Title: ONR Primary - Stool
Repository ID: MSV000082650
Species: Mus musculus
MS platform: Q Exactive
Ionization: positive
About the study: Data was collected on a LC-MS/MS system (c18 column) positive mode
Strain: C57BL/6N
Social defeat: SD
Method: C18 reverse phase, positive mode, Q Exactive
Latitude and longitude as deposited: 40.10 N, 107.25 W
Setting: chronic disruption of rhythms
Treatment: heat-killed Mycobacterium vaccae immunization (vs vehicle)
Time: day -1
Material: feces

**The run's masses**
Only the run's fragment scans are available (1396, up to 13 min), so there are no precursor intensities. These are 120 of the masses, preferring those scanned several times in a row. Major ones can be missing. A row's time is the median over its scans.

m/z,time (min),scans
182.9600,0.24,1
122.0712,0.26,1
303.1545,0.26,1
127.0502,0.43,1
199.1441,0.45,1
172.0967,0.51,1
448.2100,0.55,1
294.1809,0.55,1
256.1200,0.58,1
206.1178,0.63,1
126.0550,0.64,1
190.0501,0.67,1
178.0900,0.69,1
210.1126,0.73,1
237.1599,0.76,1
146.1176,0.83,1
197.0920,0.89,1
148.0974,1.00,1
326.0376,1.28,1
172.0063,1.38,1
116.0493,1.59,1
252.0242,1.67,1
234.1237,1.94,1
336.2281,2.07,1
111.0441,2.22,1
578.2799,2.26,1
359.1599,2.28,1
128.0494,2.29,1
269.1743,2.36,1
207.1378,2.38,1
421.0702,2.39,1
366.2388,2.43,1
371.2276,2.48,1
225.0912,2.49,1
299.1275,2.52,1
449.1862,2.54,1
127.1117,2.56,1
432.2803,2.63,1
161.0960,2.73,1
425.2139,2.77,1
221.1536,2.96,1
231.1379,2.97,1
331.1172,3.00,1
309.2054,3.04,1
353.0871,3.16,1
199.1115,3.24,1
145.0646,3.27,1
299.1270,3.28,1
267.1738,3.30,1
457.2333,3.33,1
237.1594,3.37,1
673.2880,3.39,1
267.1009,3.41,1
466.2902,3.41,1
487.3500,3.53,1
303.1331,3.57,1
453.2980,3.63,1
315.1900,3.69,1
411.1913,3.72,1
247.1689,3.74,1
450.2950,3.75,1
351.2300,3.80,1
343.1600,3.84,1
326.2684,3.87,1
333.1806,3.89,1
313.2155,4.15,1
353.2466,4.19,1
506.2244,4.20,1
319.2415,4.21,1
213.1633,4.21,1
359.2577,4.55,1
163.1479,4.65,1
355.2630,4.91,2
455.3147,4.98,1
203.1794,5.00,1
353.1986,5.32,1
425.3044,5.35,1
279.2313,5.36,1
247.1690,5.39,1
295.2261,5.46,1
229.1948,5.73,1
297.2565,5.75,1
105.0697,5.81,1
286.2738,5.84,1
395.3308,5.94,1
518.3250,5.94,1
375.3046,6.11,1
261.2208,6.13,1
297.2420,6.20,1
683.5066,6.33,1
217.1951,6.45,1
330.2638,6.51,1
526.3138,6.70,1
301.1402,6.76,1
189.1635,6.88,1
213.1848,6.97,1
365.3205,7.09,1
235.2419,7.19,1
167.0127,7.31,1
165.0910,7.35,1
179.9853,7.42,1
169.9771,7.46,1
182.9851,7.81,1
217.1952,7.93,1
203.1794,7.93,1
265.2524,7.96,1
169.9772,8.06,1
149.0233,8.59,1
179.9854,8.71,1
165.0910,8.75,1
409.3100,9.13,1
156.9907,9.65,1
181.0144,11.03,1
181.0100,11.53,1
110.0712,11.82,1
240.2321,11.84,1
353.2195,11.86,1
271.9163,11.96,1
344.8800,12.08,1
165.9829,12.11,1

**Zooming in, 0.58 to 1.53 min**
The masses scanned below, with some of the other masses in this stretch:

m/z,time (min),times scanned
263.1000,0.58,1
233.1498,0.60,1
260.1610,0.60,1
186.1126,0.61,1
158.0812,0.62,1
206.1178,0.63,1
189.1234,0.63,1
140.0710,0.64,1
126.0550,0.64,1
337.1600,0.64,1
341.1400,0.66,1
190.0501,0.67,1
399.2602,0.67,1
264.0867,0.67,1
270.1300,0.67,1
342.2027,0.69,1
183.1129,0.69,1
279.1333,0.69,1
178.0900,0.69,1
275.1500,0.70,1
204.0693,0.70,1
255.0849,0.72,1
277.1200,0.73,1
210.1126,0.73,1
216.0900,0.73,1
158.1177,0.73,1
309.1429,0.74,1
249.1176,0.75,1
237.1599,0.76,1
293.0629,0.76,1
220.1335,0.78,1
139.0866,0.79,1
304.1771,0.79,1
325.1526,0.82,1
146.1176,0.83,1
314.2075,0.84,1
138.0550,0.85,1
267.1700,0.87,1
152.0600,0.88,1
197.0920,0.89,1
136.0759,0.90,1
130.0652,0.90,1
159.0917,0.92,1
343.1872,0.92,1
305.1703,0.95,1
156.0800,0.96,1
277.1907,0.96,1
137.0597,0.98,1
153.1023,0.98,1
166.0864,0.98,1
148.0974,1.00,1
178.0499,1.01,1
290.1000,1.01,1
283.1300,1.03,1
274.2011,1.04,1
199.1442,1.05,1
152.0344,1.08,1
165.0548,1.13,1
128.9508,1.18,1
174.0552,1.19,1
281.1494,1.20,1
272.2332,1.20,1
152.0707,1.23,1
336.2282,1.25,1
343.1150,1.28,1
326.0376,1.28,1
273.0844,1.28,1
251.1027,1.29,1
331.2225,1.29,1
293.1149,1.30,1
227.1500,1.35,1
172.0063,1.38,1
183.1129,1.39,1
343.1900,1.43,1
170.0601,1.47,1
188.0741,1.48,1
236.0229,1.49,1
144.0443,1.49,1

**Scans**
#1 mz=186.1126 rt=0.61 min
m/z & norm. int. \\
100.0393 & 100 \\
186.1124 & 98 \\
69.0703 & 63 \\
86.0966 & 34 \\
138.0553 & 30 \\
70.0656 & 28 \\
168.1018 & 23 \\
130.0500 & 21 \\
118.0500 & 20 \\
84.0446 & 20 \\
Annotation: Composition C9H16NO3+; not identified further. Estimated probability 1.00.
Assigned peaks: 186.1124 precursor; 168.1018 C9H14NO2+ (H2O lost); 138.0553 C7H8NO2+; 130.0500 C5H8NO3+ (C4H8 lost); 118.0500 C4H8NO3+ (C5H8 lost); 100.0393 C4H6NO2+ (C5H10O lost); 86.0966 C5H12N+; 84.0446 C4H6NO+; 70.0656 C4H8N+; 69.0703 C5H9+

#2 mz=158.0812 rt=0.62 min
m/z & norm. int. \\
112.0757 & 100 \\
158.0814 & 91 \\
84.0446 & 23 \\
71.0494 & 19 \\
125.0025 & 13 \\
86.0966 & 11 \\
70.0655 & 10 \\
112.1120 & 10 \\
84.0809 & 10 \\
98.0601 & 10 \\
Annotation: Composition C7H12NO3+; not identified further. Estimated probability 1.00.
Assigned peaks: 158.0814 precursor; 112.0757 C6H10NO+ (CH2O2 lost); 98.0601 C5H8NO+ (C2H4O2 lost); 86.0966 C5H12N+ (C2O3 lost); 84.0809 C5H10N+ (C2H2O3 lost); 84.0446 C4H6NO+ (C3H6O2 lost); 71.0494 C4H7O+ (C3H5NO2 lost); 70.0655 C4H8N+ (C3H4O3 lost)
Ranked candidates: 0.10 2-(ethylamino)pentanedioic acid, CCNC(CCC(=O)O)C(=O)O as [M+H-H2O]+; 0.06 1-ethyl-5-oxopyrrolidine-2-carboxylic acid, CCN1C(=O)CCC1C(=O)O as [M+H]+; 0.84 something else

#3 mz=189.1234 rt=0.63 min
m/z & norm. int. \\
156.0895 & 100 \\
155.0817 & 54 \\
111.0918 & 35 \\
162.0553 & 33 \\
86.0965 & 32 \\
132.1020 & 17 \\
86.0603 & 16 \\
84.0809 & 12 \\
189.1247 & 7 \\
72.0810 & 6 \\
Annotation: Ion C8H17N2O3+, likely [M+H]+ of C8H16N2O3; structure open. Estimated probability 0.97.
Assigned peaks: 189.1247 precursor; 155.0817 C7H11N2O2+; 132.1020 C6H14NO2+ (C2H3NO lost); 111.0918 C6H11N2+ (C2H6O3 lost); 86.0965 C5H12N+; 86.0603 C4H8NO+; 84.0809 C5H10N+; 72.0810 C4H10N+

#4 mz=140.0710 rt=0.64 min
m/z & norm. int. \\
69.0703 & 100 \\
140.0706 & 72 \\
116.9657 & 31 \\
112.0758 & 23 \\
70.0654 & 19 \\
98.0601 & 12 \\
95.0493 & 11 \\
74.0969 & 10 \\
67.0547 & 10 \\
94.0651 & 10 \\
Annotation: Composition C7H10NO2+; not identified further. Estimated probability 0.99.
Assigned peaks: 140.0706 precursor; 112.0758 C6H10NO+ (CO lost); 98.0601 C5H8NO+ (C2H2O lost); 95.0493 C6H7O+ (CH3NO lost); 94.0651 C6H8N+ (CH2O2 lost); 70.0654 C4H8N+ (C3H2O2 lost); 69.0703 C5H9+ (C2HNO2 lost); 67.0547 C5H7+ (C2H3NO2 lost)

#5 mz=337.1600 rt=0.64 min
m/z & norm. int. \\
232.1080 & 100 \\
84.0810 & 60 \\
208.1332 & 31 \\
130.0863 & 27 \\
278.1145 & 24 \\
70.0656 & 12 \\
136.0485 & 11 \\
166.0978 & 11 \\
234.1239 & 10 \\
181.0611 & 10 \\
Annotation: By mass alone: 130.0863 C6H12NO2+, 84.0810 C5H10N+, 70.0656 C4H8N+. Often a marker: 84.0810 (lysine or pipecolate immonium); isomers are possible.

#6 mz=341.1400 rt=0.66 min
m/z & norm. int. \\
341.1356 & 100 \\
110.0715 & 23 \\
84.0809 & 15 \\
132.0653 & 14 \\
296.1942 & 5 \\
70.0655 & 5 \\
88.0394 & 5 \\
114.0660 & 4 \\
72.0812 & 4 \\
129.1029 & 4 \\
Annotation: By mass alone: 132.0653 C5H10NO3+, 129.1029 C6H13N2O+, 114.0660 C4H8N3O+, 110.0715 C5H8N3+, 88.0394 C3H6NO2+, 84.0809 C5H10N+, 72.0812 C4H10N+, 70.0655 C4H8N+. Often a marker: 110.0715 (histidine immonium), 84.0809 (lysine or pipecolate immonium), 70.0655 (proline immonium); isomers are possible.

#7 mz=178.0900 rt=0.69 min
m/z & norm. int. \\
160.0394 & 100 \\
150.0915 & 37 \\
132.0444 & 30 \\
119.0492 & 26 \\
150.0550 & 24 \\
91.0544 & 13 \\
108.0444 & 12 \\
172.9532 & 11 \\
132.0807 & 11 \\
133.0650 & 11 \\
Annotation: Not annotated.

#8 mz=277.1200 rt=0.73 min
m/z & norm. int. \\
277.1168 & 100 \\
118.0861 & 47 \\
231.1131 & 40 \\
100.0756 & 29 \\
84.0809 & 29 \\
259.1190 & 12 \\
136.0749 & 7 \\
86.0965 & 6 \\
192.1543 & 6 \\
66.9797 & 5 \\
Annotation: Tentative composition C14H17N2O4+. Estimated probability 0.60.
Assigned peaks: 277.1168 precursor; 231.1131 C13H15N2O2+ (CH2O2 lost); 136.0749 C8H10NO+; 118.0861 C5H12NO2+; 100.0756 C5H10NO+; 86.0965 C5H12N+; 84.0809 C5H10N+

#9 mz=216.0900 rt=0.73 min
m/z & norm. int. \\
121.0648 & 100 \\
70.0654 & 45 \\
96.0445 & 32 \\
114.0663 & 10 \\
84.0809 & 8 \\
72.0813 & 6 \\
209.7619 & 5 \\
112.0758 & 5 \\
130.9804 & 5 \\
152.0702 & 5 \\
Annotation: By mass alone: 121.0648 C8H9O+, 114.0663 C4H8N3O+, 112.0758 C6H10NO+, 96.0445 C5H6NO+, 84.0809 C5H10N+, 72.0813 C4H10N+, 70.0654 C4H8N+. Often a marker: 70.0654 (proline immonium); isomers are possible.

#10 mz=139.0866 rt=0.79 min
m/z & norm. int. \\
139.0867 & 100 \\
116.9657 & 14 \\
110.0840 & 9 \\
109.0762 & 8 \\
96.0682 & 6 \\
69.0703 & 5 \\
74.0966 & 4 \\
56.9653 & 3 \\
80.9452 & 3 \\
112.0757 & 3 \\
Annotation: Tentative composition C7H11N2O+. This scan alone may not settle the call.

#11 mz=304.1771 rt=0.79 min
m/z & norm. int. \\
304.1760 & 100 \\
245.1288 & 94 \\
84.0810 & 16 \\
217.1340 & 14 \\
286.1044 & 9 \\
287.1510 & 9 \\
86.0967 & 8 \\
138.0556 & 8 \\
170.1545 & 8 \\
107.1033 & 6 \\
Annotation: Ion C15H22N5O2+, likely [M+H]+ of C15H21N5O2; structure open. Estimated probability 0.92.
Assigned peaks: 304.1760 precursor; 287.1510 C15H19N4O2+ (NH3 lost); 245.1288 C14H17N2O2+ (CH5N3 lost); 217.1340 C13H17N2O+ (C2H5N3O lost); 138.0556 C7H8NO2+; 86.0967 C5H12N+; 84.0810 C5H10N+
Ranked candidates for C15H21N5O2 [M+H]+: 0.35 N=C(N)NCCCC1NC(=O)C(Cc2ccccc2)NC1=O; 0.65 something else

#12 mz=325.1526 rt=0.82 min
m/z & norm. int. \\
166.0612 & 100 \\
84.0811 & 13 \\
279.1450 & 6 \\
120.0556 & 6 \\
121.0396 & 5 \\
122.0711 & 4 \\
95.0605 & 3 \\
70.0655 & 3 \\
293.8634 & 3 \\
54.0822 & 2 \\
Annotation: By mass alone: 120.0556 C6H6N3+, 84.0811 C5H10N+.

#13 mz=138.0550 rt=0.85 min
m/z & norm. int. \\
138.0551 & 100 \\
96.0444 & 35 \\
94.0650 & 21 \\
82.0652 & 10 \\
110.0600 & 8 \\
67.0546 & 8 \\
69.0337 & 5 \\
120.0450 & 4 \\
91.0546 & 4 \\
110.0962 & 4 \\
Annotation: Composition C7H8NO2+; not identified further. Estimated probability 1.00.
Assigned peaks: 138.0551 precursor; 120.0450 C7H6NO+ (H2O lost); 110.0600 C6H8NO+ (CO lost); 96.0444 C5H6NO+ (C2H2O lost); 94.0650 C6H8N+ (CO2 lost); 82.0652 C5H8N+ (C2O2 lost); 69.0337 C4H5O+ (C3H3NO lost); 67.0546 C5H7+ (C2HNO2 lost)

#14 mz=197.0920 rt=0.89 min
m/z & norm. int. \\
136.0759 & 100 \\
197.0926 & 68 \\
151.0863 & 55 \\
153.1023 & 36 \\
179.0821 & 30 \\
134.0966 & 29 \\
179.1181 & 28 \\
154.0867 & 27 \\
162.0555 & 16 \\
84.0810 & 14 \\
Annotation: Composition C9H13N2O3+; not identified further. Estimated probability 1.00.
Assigned peaks: 197.0926 precursor; 179.0821 C9H11N2O2+ (H2O lost); 162.0555 C9H8NO2+ (H2O + NH3 lost); 154.0867 C8H12NO2+ (HNCO lost); 153.1023 C8H13N2O+ (CO2 lost); 151.0863 C8H11N2O+ (CH2O2 lost); 136.0759 C8H10NO+ (CH3NO2 lost); 84.0810 C5H10N+

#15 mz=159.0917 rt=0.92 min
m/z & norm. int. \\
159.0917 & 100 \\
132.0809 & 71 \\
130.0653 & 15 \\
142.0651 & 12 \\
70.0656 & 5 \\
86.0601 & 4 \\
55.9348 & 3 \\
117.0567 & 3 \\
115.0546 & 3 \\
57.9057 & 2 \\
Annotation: Ion C10H11N2+, likely [M+H]+ of C10H10N2; structure open. Estimated probability 0.81.
Assigned peaks: 159.0917 precursor; 142.0651 C10H8N+ (NH3 lost); 132.0809 C9H10N+ (HCN lost); 130.0653 C9H8N+ (CH3N lost); 70.0656 C4H8N+ (C6H3N lost)
Ranked candidates for C10H10N2 [M+H]+: 0.15 1,2,3,4-tetrahydropyrrolo[2,3-b]indole, c1ccc2c3c([nH]c2c1)NCC3; 0.85 something else

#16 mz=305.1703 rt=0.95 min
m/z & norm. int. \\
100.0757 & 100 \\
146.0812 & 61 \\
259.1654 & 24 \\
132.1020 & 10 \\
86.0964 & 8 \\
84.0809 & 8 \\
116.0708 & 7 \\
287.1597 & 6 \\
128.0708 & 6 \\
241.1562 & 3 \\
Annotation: Ion C13H25N2O6+, likely [M+H]+ of C13H24N2O6; structure open. Estimated probability 1.00. Likely class: Carboxylic acids and derivatives.
Assigned peaks: 287.1597 C13H23N2O5+ (H2O lost); 259.1654 C12H23N2O4+ (CH2O2 lost); 146.0812 C6H12NO3+; 132.1020 C6H14NO2+; 128.0708 C6H10NO2+; 116.0708 C5H10NO2+; 100.0757 C5H10NO+; 86.0964 C5H12N+; 84.0809 C5H10N+
Ranked candidates for C13H24N2O6 [M+H]+: 0.05 CCC(C)C(NC(=O)C(NC(C)C(=O)O)C(C)O)C(=O)O (in silico); 0.05 CCC(C)C(NC(=O)C(C)NC(C(=O)O)C(C)O)C(=O)O (in silico); 0.90 something else

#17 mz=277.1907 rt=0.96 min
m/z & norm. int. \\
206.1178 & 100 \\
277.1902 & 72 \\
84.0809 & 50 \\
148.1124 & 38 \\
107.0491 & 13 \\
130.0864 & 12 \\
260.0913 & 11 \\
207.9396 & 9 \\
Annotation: Tentative composition C16H25N2O2+. Another ion of the same compound would help confirm this. Estimated probability 0.51.
Assigned peaks: 277.1902 precursor; 206.1178 C12H16NO2+ (C4H9N lost); 148.1124 C10H14N+; 130.0864 C6H12NO2+; 107.0491 C7H7O+; 84.0809 C5H10N+

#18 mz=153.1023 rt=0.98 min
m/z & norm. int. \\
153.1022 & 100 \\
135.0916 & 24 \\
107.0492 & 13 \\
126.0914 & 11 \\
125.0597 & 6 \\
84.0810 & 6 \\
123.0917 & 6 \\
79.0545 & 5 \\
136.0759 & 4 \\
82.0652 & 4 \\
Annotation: Tentative composition C8H13N2O+. Estimated probability 0.85.
Assigned peaks: 153.1022 precursor; 136.0759 C8H10NO+ (NH3 lost); 135.0916 C8H11N2+ (H2O lost); 126.0914 C7H12NO+ (HCN lost); 123.0917 C7H11N2+ (CH2O lost); 107.0492 C7H7O+ (CH6N2 lost); 84.0810 C5H10N+ (C3H3NO lost); 82.0652 C5H8N+ (C3H5NO lost); 79.0545 C6H7+ (C2H6N2O lost)
Ranked candidates for C8H12N2O [M+H]+: 0.19 3-hydroxyquinuclidine-3-carbonitrile, N#CC1(O)CN2CCC1CC2; 0.81 something else

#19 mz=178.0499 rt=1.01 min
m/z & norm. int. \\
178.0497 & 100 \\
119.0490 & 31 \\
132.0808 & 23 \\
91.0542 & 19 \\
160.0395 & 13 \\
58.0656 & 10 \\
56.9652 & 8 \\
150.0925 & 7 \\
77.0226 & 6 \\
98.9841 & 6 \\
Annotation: Tentative composition C9H8NO3+.

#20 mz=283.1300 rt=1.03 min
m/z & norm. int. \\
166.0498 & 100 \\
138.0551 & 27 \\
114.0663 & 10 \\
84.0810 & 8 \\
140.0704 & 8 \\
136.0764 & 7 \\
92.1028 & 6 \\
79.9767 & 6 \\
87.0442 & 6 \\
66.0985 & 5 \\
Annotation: By mass alone: 140.0704 C7H10NO2+, 138.0551 C7H8NO2+, 136.0764 C8H10NO+, 114.0663 C4H8N3O+, 87.0442 C4H7O2+, 84.0810 C5H10N+.

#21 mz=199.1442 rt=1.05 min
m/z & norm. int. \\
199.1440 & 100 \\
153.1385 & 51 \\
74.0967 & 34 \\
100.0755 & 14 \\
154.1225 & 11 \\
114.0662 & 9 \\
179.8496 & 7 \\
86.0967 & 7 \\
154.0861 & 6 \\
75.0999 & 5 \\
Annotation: Composition C10H19N2O2+; not identified further. Estimated probability 0.95.
Assigned peaks: 199.1440 precursor; 154.1225 C9H16NO+ (CH3NO lost); 154.0861 C8H12NO2+ (C2H7N lost); 153.1385 C9H17N2+ (CH2O2 lost); 100.0755 C5H10NO+ (C5H9NO lost); 86.0967 C5H12N+; 74.0967 C4H12N+

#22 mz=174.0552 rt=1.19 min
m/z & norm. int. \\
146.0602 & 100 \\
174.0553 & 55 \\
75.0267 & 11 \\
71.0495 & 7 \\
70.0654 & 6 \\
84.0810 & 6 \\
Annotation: Ion C10H8NO2+, likely [M+H]+ of C10H7NO2; structure open. Estimated probability 0.92.
Assigned peaks: 174.0553 precursor; 146.0602 C9H8NO+ (CO lost)
Ranked candidates for C10H7NO2 [M+H]+: 0.41 2-quinolinecarboxylic acid, O=C(O)c1ccc2ccccc2n1; 0.59 something else

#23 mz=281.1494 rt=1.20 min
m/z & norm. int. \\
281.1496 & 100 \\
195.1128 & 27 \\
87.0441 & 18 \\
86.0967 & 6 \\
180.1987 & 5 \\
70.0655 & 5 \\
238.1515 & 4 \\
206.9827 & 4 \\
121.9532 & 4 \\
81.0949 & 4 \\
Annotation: Tentative composition C14H21N2O4+. Estimated probability 0.57.
Assigned peaks: 281.1496 precursor; 195.1128 C10H15N2O2+ (C4H6O2 lost); 87.0441 C4H7O2+; 86.0967 C5H12N+; 70.0655 C4H8N+
Ranked candidates for C14H20N2O4 [M+H]+: 0.09 2-[N-(2-acetyloxyethyl)-3-aminoanilino]ethyl acetate, CC(=O)OCCN(CCOC(C)=O)c1cccc(N)c1; 0.03 COC(=O)CCn1nc2c(c1C)CC1(CC2)OCCO1; 0.88 something else

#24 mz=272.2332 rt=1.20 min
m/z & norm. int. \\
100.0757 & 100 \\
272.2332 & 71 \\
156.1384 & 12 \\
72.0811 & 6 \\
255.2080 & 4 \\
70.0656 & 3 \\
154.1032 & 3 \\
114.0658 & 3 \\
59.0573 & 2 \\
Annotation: Tentative composition C14H30N3O2+. Estimated probability 0.74.
Assigned peaks: 272.2332 precursor; 156.1384 C9H18NO+; 100.0757 C5H10NO+; 72.0811 C4H10N+

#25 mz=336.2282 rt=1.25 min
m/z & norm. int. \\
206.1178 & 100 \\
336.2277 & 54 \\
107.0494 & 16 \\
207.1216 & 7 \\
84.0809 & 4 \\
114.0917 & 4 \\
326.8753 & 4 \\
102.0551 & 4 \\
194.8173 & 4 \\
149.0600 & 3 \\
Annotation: Ion C18H30N3O3+, likely [M+H]+ of C18H29N3O3; structure open. Estimated probability 0.97.
Assigned peaks: 336.2277 precursor; 206.1178 C12H16NO2+; 107.0494 C7H7O+; 84.0809 C5H10N+
Ranked candidates for C18H29N3O3 [M+H]+: 0.22 CC(=O)NCCCCNCCCNC(=O)CCc1ccc(O)cc1 (in silico); 0.78 something else

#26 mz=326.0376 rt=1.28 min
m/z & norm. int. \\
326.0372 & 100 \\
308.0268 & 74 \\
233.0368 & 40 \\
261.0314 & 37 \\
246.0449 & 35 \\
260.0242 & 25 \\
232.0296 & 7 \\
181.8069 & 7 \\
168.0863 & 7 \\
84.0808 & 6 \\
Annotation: Likely Urothion, CSc1c(C(O)CO)sc2nc3nc(N)[nH]c(=O)c3nc12 (C11H11N5O3S2, [M+H]+). Estimated probability 0.74.
Assigned peaks: 326.0372 precursor; 308.0268 C11H10N5O2S2+ (H2O lost); 261.0314 C10H7N5O2S+•; 260.0242 C10H6N5O2S+; 246.0449 C10H8N5OS+ (CH4O2S lost); 233.0368 C9H7N5OS+•; 232.0296 C9H6N5OS+ (C2H6O2S lost)
Ranked candidates for C11H11N5O3S2 [M+H]+: 0.74 Urothion, CSc1c(C(O)CO)sc2nc3nc(N)[nH]c(=O)c3nc12; 0.26 something else

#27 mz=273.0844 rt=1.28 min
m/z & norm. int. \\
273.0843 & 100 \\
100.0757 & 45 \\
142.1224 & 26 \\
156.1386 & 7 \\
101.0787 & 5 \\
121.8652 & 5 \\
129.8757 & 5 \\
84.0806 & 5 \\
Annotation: Composition C12H14N2NaO4+; not identified further. Another ion of the same compound would help confirm this. Estimated probability 0.94.
Assigned peaks: 273.0843 precursor; 100.0757 C5H10NO+; 84.0806 C5H10N+

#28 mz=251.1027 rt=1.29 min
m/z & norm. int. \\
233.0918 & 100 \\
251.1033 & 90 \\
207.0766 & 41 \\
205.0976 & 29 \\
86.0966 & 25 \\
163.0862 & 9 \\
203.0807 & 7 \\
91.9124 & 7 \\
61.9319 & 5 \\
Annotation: Composition C12H15N2O4+; not identified further. Estimated probability 0.96.
Assigned peaks: 251.1033 precursor; 233.0918 C12H13N2O3+ (H2O lost); 207.0766 C10H11N2O3+ (C2H4O lost); 205.0976 C11H13N2O2+ (CH2O2 lost); 203.0807 C11H11N2O2+ (CH4O2 lost); 163.0862 C9H11N2O+ (C3H4O3 lost)

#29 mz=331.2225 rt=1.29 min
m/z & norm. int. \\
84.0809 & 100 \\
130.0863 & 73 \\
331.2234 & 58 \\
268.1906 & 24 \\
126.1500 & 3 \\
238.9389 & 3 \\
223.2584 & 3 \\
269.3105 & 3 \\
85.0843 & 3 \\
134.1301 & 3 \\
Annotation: Ion C16H31N2O5+, likely [M+H]+ of C16H30N2O5; structure open. Estimated probability 0.96.
Assigned peaks: 331.2234 precursor; 268.1906 C15H26NO3+ (CH5NO2 lost); 130.0863 C6H12NO2+; 84.0809 C5H10N+
Ranked candidates for C16H30N2O5 [M+H]+: 0.12 NC(CCCCNC(=O)CCCCCCCCC(=O)O)C(=O)O (in silico); 0.07 NCCCCC(NC(=O)CCCCCCCCC(=O)O)C(=O)O (in silico); 0.81 something else

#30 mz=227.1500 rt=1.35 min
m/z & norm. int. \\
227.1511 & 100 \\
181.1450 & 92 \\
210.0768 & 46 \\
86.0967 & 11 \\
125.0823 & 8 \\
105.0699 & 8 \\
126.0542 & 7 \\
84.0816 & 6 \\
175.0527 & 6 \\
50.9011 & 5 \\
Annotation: Ion C10H19N4O2+, likely [M+H]+ of C10H18N4O2; structure open. Estimated probability 0.95.
Assigned peaks: 227.1511 precursor; 181.1450 C9H17N4+ (CH2O2 lost); 126.0542 C6H8NO2+; 125.0823 C5H9N4+; 105.0699 C8H9+; 86.0967 C5H12N+; 84.0816 C5H10N+
Ranked candidates for C10H18N4O2 [M+H]+: 0.32 CC(C)CC(NCc1cn(C)nn1)C(=O)O; 0.03 CC(C)CC(NCc1ncnn1C)C(=O)O; 0.65 something else

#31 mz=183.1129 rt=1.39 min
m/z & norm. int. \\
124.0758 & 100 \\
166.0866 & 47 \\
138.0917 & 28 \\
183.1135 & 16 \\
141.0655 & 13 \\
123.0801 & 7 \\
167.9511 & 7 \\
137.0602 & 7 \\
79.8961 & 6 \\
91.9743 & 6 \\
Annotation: Composition C9H15N2O2+; not identified further. Estimated probability 1.00.
Assigned peaks: 183.1135 precursor; 166.0866 C9H12NO2+ (NH3 lost); 141.0655 C6H9N2O2+ (C3H6 lost); 138.0917 C8H12NO+ (CH3NO lost); 137.0602 C8H9O2+ (CH6N2 lost); 124.0758 C7H10NO+ (C2H5NO lost); 123.0801 C8H11O+ (CH4N2O lost)

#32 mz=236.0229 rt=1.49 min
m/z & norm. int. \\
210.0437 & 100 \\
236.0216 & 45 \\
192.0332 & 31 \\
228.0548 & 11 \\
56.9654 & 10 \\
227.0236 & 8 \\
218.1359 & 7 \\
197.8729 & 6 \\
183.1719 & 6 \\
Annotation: Likely calcium adduct ion: CaC9H10NO4+. Estimated probability 0.58.

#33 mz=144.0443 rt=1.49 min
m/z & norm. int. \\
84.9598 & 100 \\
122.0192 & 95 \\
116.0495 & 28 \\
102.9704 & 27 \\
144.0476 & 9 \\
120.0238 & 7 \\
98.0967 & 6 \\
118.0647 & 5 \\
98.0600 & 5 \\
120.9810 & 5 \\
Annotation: Tentative composition C9H6NO+. This scan alone may not settle the call. Much of the strong signal is not assigned to this ion.

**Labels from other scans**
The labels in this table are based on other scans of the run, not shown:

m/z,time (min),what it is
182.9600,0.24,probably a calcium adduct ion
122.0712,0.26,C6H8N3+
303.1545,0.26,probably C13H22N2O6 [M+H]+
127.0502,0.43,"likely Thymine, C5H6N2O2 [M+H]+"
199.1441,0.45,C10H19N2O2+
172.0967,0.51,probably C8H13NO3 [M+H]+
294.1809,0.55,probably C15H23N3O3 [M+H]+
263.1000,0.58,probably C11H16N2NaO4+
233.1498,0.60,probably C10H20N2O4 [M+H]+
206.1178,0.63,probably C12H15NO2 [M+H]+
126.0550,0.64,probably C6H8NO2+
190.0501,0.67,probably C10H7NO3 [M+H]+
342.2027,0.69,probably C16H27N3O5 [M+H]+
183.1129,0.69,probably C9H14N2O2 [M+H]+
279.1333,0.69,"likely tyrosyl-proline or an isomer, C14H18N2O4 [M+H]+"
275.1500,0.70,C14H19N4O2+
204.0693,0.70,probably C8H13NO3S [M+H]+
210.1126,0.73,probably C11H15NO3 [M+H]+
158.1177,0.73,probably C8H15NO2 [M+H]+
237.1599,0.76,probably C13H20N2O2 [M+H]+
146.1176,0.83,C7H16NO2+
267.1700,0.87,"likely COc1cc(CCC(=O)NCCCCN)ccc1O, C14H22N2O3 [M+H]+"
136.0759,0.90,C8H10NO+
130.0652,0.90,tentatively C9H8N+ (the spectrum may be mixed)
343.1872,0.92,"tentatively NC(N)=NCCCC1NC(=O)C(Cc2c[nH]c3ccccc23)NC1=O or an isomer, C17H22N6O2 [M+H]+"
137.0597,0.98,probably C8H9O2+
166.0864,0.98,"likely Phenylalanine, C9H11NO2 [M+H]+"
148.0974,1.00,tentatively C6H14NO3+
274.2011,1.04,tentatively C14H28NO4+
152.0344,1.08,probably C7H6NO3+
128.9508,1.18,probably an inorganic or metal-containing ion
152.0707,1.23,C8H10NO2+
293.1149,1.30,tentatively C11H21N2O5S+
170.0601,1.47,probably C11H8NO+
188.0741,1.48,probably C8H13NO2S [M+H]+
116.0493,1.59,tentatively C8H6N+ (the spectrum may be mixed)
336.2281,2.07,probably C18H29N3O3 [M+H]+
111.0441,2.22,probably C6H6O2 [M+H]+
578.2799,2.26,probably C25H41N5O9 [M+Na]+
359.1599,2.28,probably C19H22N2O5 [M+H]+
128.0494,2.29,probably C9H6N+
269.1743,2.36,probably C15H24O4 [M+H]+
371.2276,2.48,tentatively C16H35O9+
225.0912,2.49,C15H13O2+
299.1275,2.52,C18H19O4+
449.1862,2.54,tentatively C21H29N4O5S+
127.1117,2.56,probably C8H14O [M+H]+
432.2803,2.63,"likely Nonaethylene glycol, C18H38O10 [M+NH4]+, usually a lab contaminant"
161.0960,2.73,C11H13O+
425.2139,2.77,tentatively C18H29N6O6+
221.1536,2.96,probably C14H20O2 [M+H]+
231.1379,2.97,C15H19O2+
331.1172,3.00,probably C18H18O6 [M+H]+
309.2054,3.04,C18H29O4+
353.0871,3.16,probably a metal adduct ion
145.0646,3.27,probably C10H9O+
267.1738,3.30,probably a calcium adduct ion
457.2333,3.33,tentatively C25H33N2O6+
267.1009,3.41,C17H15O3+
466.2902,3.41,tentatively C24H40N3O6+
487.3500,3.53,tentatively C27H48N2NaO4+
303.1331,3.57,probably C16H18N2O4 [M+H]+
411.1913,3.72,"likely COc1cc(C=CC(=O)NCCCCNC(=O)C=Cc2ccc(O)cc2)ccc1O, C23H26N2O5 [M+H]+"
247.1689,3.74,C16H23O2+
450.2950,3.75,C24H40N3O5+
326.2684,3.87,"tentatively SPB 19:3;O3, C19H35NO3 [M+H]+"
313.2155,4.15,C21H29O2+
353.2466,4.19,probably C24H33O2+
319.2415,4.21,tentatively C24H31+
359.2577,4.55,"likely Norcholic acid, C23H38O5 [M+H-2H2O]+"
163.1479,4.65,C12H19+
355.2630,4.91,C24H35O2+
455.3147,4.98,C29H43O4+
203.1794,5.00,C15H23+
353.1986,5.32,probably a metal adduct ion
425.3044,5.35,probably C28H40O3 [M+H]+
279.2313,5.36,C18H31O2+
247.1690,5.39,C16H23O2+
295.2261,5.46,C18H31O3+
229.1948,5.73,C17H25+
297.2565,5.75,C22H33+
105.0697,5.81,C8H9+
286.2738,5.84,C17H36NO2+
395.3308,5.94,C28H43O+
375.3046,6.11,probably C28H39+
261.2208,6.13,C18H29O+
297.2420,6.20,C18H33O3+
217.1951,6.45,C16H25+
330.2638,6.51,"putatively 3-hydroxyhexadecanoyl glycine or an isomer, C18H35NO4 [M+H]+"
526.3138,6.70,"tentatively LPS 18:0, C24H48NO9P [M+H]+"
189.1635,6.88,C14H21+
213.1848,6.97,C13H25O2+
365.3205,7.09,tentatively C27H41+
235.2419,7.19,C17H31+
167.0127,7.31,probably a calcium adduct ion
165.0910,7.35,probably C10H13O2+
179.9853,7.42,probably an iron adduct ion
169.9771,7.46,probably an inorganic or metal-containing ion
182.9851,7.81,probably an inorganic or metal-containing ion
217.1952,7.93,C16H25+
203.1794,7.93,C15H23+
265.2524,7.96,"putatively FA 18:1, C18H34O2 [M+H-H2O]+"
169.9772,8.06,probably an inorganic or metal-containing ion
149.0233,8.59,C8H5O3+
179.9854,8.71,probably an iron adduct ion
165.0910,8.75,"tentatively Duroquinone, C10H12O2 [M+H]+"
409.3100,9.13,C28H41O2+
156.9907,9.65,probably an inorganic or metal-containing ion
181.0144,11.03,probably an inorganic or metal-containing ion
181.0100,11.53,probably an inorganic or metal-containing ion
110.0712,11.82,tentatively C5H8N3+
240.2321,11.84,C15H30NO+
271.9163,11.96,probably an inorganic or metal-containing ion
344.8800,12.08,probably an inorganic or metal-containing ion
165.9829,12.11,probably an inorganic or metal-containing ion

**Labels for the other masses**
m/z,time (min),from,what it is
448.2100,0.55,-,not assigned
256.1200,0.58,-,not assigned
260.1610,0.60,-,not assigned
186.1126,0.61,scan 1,C9H16NO3+
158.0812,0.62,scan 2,C7H12NO3+
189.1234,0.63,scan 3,probably C8H16N2O3 [M+H]+
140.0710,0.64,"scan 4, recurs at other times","C7H10NO2+ (perhaps background, or a peak's tail)"
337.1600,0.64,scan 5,not assigned
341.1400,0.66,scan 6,not assigned
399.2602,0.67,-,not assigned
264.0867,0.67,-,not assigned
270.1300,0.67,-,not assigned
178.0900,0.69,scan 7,not assigned
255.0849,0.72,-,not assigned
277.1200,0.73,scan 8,tentatively C14H17N2O4+
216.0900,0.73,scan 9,not assigned
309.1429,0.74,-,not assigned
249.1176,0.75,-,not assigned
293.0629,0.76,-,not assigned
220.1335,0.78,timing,probably [M+H-NH3]+ of the molecule that gives 237.1599 (C13H20N2O2)
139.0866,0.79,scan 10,tentatively C7H11N2O+
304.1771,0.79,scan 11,probably C15H21N5O2 [M+H]+
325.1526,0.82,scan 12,not assigned
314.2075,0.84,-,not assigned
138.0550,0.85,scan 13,C7H8NO2+
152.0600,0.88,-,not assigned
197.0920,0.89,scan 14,C9H13N2O3+
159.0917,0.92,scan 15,probably C10H10N2 [M+H]+
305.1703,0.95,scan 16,probably C13H24N2O6 [M+H]+
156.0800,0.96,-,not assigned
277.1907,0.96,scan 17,tentatively C16H25N2O2+
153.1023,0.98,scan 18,tentatively C8H13N2O+
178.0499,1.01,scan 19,tentatively C9H8NO3+
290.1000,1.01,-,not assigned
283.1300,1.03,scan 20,not assigned
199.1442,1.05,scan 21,C10H19N2O2+
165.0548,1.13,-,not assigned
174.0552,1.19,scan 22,probably C10H7NO2 [M+H]+
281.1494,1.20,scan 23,tentatively C14H21N2O4+
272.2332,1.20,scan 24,tentatively C14H30N3O2+
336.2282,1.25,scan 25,probably C18H29N3O3 [M+H]+
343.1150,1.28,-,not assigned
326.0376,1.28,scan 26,"likely Urothion, C11H11N5O3S2 [M+H]+"
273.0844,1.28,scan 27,probably C12H14N2NaO4+
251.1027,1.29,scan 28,C12H15N2O4+
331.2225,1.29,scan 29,probably C16H30N2O5 [M+H]+
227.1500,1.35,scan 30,probably C10H18N4O2 [M+H]+
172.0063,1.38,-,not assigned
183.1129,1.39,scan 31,C9H15N2O2+
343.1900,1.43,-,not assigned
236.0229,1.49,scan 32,probably a calcium adduct ion
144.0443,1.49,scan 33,tentatively C9H6NO+ (the spectrum may be mixed)
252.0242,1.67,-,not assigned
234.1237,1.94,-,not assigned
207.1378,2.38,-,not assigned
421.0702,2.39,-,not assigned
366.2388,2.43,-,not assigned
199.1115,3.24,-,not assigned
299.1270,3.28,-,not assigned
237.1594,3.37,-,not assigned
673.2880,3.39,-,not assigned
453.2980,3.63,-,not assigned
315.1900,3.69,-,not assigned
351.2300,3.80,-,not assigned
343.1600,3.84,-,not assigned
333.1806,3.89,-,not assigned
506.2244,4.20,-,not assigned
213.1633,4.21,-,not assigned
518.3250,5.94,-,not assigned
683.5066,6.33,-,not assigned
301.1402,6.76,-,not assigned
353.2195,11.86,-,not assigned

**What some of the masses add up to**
- At 0.76 min, 2 masses probably come from one molecule, C13H20N2O2: 237.1599 [M+H]+ and 220.1335 [M+H-NH3]+.